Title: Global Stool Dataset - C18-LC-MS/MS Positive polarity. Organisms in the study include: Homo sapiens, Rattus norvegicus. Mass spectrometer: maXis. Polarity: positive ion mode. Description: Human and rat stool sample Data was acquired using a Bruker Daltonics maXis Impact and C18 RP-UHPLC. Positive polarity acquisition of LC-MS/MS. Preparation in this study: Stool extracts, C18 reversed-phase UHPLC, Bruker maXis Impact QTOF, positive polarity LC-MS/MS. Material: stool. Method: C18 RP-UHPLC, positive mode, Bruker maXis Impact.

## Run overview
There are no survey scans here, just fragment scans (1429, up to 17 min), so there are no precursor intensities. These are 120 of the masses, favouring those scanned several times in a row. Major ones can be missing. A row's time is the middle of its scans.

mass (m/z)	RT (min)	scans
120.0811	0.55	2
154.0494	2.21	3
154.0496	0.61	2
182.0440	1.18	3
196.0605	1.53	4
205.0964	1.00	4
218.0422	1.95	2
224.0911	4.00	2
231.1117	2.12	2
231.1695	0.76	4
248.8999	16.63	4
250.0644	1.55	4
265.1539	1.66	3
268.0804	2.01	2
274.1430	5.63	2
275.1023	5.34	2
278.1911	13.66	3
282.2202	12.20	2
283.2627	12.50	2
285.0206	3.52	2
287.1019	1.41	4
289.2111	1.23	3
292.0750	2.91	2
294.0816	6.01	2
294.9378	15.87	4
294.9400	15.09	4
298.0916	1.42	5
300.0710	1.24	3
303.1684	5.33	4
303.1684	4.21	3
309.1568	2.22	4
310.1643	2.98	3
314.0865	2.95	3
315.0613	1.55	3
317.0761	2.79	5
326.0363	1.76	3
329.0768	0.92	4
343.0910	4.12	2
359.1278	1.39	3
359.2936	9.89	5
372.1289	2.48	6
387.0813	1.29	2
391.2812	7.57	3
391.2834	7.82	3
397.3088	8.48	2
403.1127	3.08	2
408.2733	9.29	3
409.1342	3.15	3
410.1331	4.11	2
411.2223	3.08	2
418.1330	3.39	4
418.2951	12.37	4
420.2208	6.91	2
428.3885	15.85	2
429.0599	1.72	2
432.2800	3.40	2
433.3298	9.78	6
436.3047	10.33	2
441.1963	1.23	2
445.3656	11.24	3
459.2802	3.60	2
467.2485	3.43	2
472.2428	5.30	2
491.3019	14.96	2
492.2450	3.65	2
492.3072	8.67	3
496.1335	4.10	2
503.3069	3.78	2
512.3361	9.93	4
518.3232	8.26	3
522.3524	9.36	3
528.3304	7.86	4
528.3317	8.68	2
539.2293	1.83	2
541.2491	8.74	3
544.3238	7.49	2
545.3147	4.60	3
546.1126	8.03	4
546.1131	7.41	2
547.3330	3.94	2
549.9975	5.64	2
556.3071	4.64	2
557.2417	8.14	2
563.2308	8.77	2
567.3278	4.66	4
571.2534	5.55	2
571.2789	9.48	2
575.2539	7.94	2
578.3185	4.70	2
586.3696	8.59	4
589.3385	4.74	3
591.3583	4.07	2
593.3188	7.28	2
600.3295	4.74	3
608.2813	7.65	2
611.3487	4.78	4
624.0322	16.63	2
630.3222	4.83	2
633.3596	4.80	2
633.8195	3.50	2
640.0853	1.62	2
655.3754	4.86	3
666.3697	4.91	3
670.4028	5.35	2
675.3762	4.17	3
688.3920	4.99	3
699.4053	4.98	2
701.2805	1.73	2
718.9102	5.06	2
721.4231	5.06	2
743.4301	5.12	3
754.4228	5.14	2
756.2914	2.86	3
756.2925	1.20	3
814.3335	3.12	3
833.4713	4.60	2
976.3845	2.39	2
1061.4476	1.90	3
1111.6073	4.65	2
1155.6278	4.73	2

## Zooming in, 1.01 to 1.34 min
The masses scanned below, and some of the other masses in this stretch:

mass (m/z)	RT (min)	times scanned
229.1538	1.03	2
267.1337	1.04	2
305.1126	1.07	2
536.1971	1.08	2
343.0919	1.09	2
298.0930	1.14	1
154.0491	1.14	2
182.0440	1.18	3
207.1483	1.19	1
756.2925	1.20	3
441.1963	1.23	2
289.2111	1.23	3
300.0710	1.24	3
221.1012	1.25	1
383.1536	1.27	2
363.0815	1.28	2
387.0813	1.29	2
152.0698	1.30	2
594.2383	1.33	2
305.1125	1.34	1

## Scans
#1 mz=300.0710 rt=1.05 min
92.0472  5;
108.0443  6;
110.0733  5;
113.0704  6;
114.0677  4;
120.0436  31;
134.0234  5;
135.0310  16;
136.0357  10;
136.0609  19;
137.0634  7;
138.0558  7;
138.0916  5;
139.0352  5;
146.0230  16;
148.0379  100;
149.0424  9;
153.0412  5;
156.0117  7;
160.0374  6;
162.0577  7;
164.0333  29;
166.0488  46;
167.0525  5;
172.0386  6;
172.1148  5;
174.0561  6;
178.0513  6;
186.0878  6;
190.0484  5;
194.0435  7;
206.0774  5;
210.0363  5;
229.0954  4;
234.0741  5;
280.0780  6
Ion C12H14NO8+, likely [M+H]+ of C12H13NO8; structure open. Estimated probability 0.91.
Possible structures for C12H13NO8 [M+H]+ (probability):
  O=C(O)c1cccc(O)c1NC(CC(O)C(=O)O)C(=O)O (in silico) 0.14
  O=C(O)c1ccc(O)c(NC(CC(O)C(=O)O)C(=O)O)c1 (in silico) 0.07
  something else 0.79
Peaks:
  m/z 194.0435 C9H8NO4+
  m/z 190.0484 C10H8NO3+
  m/z 172.0386 C10H6NO2+
  m/z 166.0488 C8H8NO3+
  m/z 164.0333 C8H6NO3+
  m/z 160.0374 C9H6NO2+
  m/z 156.0117 C2H6NO7+
  m/z 148.0379 C8H6NO2+
  m/z 138.0916 C8H12NO+
  m/z 138.0558 C7H8NO2+
  m/z 136.0609 C4H10NO4+
  m/z 134.0234 C7H4NO2+
  m/z 120.0436 C7H6NO+
  m/z 108.0443 C6H6NO+

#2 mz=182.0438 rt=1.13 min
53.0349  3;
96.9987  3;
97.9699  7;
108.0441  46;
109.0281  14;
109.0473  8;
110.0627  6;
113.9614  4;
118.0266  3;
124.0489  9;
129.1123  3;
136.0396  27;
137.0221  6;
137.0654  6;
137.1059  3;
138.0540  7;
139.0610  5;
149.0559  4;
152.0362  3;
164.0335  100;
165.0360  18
Ion C8H8NO4+, likely [M+H]+ of C8H7NO4; structure open. A better scan would help confirm this. Estimated probability 0.93.
Possible structures for C8H7NO4 [M+H]+ (probability):
  3-Aminophthalic acid, Nc1cccc(C(=O)O)c1C(=O)O 0.18
  1H-azepine-2,5-dicarboxylic acid, O=C(O)C1=CC=C(C(=O)O)NC=C1 0.04
  something else 0.78
Peaks:
  m/z 164.0335 C8H6NO3+ loss of H2O
  m/z 138.0540 C7H8NO2+ loss of CO2
  m/z 137.0221 C7H5O3+ loss of CH3NO
  m/z 136.0396 C7H6NO2+ loss of CH2O2
  m/z 109.0281 C6H5O2+ loss of C2H3NO2
  m/z 108.0441 C6H6NO+ loss of C2H2O3

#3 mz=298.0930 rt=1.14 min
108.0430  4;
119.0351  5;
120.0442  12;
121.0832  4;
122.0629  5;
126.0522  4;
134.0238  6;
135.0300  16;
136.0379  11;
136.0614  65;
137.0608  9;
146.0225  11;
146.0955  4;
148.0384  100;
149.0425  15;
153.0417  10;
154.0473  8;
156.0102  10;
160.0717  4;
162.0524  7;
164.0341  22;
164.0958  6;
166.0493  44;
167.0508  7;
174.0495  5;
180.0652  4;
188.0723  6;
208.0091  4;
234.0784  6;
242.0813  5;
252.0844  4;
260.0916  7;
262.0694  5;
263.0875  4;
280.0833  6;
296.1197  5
Tentative composition C11H16N5O3S+. A better scan would help confirm this. Estimated probability 0.56.
Peaks:
  m/z 280.0833 C11H14N5O2S+ loss of H2O
  m/z 234.0784 C10H12N5S+ loss of CH2O2 + H2O
  m/z 188.0723 C8H14NO2S+
  m/z 180.0652 C9H10NO3+
  m/z 166.0493 C8H8NO3+
  m/z 164.0341 C8H6NO3+
  m/z 160.0717 C5H10N3O3+
  m/z 156.0102 C6H6NO2S+
  m/z 148.0384 C8H6NO2+
  m/z 136.0614 C5H6N5+
  m/z 136.0379 C7H6NO2+
  m/z 135.0300 C5H3N4O+
  m/z 134.0238 C7H4NO2+
  m/z 122.0629 C4H12NOS+
  m/z 120.0442 C7H6NO+
  m/z 119.0351 C5H3N4+
  m/z 108.0430 C6H6NO+

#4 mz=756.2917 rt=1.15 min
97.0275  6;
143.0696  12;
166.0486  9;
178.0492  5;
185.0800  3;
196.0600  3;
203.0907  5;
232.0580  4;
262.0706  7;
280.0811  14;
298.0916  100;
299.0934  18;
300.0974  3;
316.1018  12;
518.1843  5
Tentative composition C31H50NO20+. Estimated probability 0.50.
Peaks:
  m/z 518.1843 C22H32NO13+
  m/z 316.1018 C13H18NO8+
  m/z 298.0916 C13H16NO7+
  m/z 280.0811 C13H14NO6+
  m/z 262.0706 C13H12NO5+
  m/z 203.0907 C9H15O5+
  m/z 178.0492 C9H8NO3+
  m/z 166.0486 C8H8NO3+
  m/z 143.0696 C7H11O3+
  m/z 97.0275 C5H5O2+

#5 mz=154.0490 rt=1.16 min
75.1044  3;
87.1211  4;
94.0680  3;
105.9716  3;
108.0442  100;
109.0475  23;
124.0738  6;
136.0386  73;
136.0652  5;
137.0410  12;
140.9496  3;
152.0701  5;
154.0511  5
Ion C7H8NO3+, likely [M+H]+ of C7H7NO3; structure open. A better scan would help confirm this. Estimated probability 0.93.
Possible structures for C7H7NO3 [M+H]+ (probability):
  5-Aminosalicylic acid, Nc1ccc(O)c(C(=O)O)c1 0.20
  O=C1C=CC(CO)=CC1=NO 0.06
  3-Hydroxyanthranilic acid, Nc1c(O)cccc1C(=O)O 0.04
  2-Amino-5-hydroxybenzoic acid, Nc1ccc(O)cc1C(=O)O 0.03
  something else 0.67
Peaks:
  m/z 136.0386 C7H6NO2+ loss of H2O
  m/z 108.0442 C6H6NO+ loss of CH2O2

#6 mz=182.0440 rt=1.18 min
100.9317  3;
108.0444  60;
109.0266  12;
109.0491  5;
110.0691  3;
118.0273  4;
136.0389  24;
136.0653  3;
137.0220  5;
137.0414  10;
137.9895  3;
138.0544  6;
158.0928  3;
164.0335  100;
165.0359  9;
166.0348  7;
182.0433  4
Ion C8H8NO4+, likely [M+H]+ of C8H7NO4; structure open. Estimated probability 1.00.
Possible structures for C8H7NO4 [M+H]+ (probability):
  3-Aminophthalic acid, Nc1cccc(C(=O)O)c1C(=O)O 0.20
  1H-azepine-2,5-dicarboxylic acid, O=C(O)C1=CC=C(C(=O)O)NC=C1 0.04
  something else 0.76
Peaks:
  m/z 182.0433 precursor
  m/z 164.0335 C8H6NO3+ loss of H2O
  m/z 138.0544 C7H8NO2+ loss of CO2
  m/z 137.0220 C7H5O3+ loss of CH3NO
  m/z 136.0389 C7H6NO2+ loss of CH2O2
  m/z 118.0273 C7H4NO+ loss of CH2O2 + H2O
  m/z 109.0266 C6H5O2+ loss of C2H3NO2
  m/z 108.0444 C6H6NO+ loss of C2H2O3

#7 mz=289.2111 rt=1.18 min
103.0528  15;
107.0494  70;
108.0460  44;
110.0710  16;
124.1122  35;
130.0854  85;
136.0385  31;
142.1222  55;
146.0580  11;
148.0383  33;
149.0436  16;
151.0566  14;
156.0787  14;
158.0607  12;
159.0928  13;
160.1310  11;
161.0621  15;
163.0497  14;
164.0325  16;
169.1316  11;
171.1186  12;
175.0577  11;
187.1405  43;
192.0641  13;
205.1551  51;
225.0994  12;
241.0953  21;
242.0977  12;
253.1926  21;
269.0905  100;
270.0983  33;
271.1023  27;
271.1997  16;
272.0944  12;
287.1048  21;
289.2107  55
Precursor loses H2O to 271.1997. By mass alone: 124.1122 C8H14N+. No formula scored well. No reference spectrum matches.

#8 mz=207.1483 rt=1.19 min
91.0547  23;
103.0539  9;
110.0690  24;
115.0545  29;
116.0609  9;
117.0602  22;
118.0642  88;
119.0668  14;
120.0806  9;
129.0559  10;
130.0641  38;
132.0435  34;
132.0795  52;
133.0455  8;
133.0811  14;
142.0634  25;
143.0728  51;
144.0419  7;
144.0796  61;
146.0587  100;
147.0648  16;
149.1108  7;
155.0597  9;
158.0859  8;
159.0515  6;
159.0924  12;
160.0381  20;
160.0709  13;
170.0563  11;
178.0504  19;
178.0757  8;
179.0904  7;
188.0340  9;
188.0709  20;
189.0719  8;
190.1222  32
Ion C12H19N2O+, likely [M+H]+ of C12H18N2O; structure open. Estimated probability 0.93.
Peaks:
  m/z 190.1222 C12H16NO+ loss of NH3
  m/z 159.0924 C10H11N2+
  m/z 144.0796 C10H10N+
  m/z 132.0795 C9H10N+ loss of C3H9NO
  m/z 130.0641 C9H8N+
  m/z 120.0806 C8H10N+ loss of C4H9NO
  m/z 118.0642 C8H8N+ loss of C4H11NO
  m/z 115.0545 C9H7+
  m/z 103.0539 C8H7+
  m/z 91.0547 C7H7+

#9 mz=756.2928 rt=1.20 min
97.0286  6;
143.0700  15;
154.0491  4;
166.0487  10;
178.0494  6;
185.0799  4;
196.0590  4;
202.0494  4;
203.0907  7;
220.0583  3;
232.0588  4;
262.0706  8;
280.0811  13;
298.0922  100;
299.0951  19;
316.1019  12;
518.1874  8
Tentative composition C31H50NO20+. Estimated probability 0.50.
Peaks:
  m/z 518.1874 C22H32NO13+
  m/z 316.1019 C13H18NO8+
  m/z 298.0922 C13H16NO7+
  m/z 280.0811 C13H14NO6+
  m/z 262.0706 C13H12NO5+
  m/z 203.0907 C9H15O5+
  m/z 185.0799 C9H13O4+
  m/z 178.0494 C9H8NO3+
  m/z 166.0487 C8H8NO3+
  m/z 154.0491 C7H8NO3+
  m/z 143.0700 C7H11O3+
  m/z 97.0286 C5H5O2+

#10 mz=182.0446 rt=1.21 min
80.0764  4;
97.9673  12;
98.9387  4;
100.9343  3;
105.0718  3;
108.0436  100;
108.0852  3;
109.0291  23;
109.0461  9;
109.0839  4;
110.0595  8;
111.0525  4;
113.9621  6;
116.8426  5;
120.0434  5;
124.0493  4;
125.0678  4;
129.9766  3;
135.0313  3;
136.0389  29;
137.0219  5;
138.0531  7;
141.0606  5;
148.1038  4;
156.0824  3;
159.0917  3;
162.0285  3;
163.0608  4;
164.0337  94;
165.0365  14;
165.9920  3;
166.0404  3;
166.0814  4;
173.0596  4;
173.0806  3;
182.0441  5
The ion is C8H8NO4+. Estimated probability 1.00.
Peaks:
  m/z 182.0441 precursor
  m/z 164.0337 C8H6NO3+ loss of H2O
  m/z 138.0531 C7H8NO2+ loss of CO2
  m/z 137.0219 C7H5O3+ loss of CH3NO
  m/z 136.0389 C7H6NO2+ loss of CH2O2
  m/z 120.0434 C7H6NO+ loss of CH2O3
  m/z 110.0595 C6H8NO+ loss of C2O3
  m/z 109.0291 C6H5O2+ loss of C2H3NO2
  m/z 108.0436 C6H6NO+ loss of C2H2O3

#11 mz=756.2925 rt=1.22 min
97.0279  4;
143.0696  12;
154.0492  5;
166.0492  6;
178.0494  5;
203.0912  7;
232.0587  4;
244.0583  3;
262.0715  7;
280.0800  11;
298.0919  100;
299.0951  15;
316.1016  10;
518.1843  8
Tentative composition C31H50NO20+. Estimated probability 0.50.
Peaks:
  m/z 518.1843 C22H32NO13+
  m/z 316.1016 C13H18NO8+
  m/z 298.0919 C13H16NO7+
  m/z 280.0800 C13H14NO6+
  m/z 262.0715 C13H12NO5+
  m/z 232.0587 C12H10NO4+
  m/z 203.0912 C9H15O5+
  m/z 178.0494 C9H8NO3+
  m/z 166.0492 C8H8NO3+
  m/z 154.0492 C7H8NO3+
  m/z 143.0696 C7H11O3+
  m/z 97.0279 C5H5O2+

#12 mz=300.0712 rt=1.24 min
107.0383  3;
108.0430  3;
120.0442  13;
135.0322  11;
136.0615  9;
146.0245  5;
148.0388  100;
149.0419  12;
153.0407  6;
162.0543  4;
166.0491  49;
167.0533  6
Ion C12H14NO8+, likely [M+H]+ of C12H13NO8; structure open. Estimated probability 0.91.
Peaks:
  m/z 166.0491 C8H8NO3+
  m/z 148.0388 C8H6NO2+
  m/z 120.0442 C7H6NO+

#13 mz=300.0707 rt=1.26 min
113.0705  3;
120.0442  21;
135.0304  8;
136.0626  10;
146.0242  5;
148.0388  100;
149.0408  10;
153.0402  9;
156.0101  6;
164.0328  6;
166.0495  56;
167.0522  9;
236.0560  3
Ion C12H14NO8+, likely [M+H]+ of C12H13NO8; structure open. Estimated probability 0.91.
Peaks:
  m/z 166.0495 C8H8NO3+
  m/z 164.0328 C8H6NO3+
  m/z 153.0402 C4H9O6+
  m/z 148.0388 C8H6NO2+
  m/z 120.0442 C7H6NO+

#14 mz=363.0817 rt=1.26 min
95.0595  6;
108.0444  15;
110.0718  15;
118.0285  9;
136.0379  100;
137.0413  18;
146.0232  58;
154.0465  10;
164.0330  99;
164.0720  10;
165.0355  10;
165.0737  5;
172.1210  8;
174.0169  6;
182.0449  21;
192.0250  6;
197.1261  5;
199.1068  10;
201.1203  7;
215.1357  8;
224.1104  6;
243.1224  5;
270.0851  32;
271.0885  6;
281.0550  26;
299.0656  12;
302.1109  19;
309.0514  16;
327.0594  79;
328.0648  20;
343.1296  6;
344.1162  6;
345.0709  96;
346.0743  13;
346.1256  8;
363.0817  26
Precursor loses H2O to 345.0709, 2 H2O to 327.0594, 3 H2O to 309.0514, CH2O2 + H2O to 299.0656. No formula scored well. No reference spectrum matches.

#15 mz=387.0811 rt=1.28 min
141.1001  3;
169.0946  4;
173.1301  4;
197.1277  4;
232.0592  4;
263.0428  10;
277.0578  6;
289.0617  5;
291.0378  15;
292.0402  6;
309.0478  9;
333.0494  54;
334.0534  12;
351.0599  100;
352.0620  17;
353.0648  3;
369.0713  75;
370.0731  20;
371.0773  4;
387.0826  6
Ion C18H15N2O8+, likely [M+H]+ of C18H14N2O8; structure open. Estimated probability 0.80.
Peaks:
  m/z 387.0826 precursor
  m/z 369.0713 C18H13N2O7+ loss of H2O
  m/z 351.0599 C18H11N2O6+ loss of 2 H2O
  m/z 309.0478 C16H9N2O5+ loss of C2H6O3
  m/z 289.0617 C17H9N2O3+
  m/z 277.0578 C16H9N2O3+

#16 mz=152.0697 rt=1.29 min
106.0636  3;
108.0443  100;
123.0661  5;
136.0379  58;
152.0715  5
The ion is C8H10NO2+. Estimated probability 1.00.
Peaks:
  m/z 152.0715 precursor
  m/z 136.0379 C7H6NO2+ loss of CH4
  m/z 108.0443 C6H6NO+ loss of C2H4O

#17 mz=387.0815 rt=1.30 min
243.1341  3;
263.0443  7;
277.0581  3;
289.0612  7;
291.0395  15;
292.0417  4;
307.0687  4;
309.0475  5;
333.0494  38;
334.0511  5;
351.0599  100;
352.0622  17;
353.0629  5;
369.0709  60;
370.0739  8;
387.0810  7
Ion C18H15N2O8+, likely [M+H]+ of C18H14N2O8; structure open. Estimated probability 0.80.
Peaks:
  m/z 387.0810 precursor
  m/z 369.0709 C18H13N2O7+ loss of H2O
  m/z 351.0599 C18H11N2O6+ loss of 2 H2O
  m/z 309.0475 C16H9N2O5+ loss of C2H6O3
  m/z 289.0612 C17H9N2O3+

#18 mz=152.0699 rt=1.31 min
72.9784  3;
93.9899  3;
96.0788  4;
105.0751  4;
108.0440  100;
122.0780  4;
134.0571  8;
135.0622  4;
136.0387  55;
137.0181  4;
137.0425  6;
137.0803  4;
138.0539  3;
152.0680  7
The ion is C8H10NO2+. A better scan would help confirm this. Estimated probability 0.98.
Peaks:
  m/z 152.0680 precursor
  m/z 136.0387 C7H6NO2+ loss of CH4
  m/z 108.0440 C6H6NO+ loss of C2H4O

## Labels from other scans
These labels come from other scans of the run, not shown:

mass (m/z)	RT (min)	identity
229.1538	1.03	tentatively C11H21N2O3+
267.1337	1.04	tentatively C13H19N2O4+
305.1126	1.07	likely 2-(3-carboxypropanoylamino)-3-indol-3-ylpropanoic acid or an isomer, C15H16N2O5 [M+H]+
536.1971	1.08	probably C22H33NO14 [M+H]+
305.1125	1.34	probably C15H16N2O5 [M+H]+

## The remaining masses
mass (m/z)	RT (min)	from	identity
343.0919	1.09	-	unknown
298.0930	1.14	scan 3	tentatively C11H16N5O3S+
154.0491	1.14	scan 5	probably C7H7NO3 [M+H]+
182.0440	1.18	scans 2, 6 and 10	probably C8H7NO4 [M+H]+
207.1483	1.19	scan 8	probably C12H18N2O [M+H]+
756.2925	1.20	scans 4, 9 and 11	tentatively C31H50NO20+
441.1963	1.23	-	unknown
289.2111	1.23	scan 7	unknown
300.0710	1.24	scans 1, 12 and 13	probably C12H13NO8 [M+H]+
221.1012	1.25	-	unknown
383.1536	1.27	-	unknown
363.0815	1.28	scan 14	unknown
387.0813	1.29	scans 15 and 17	probably C18H14N2O8 [M+H]+
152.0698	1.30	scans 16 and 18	C8H10NO2+
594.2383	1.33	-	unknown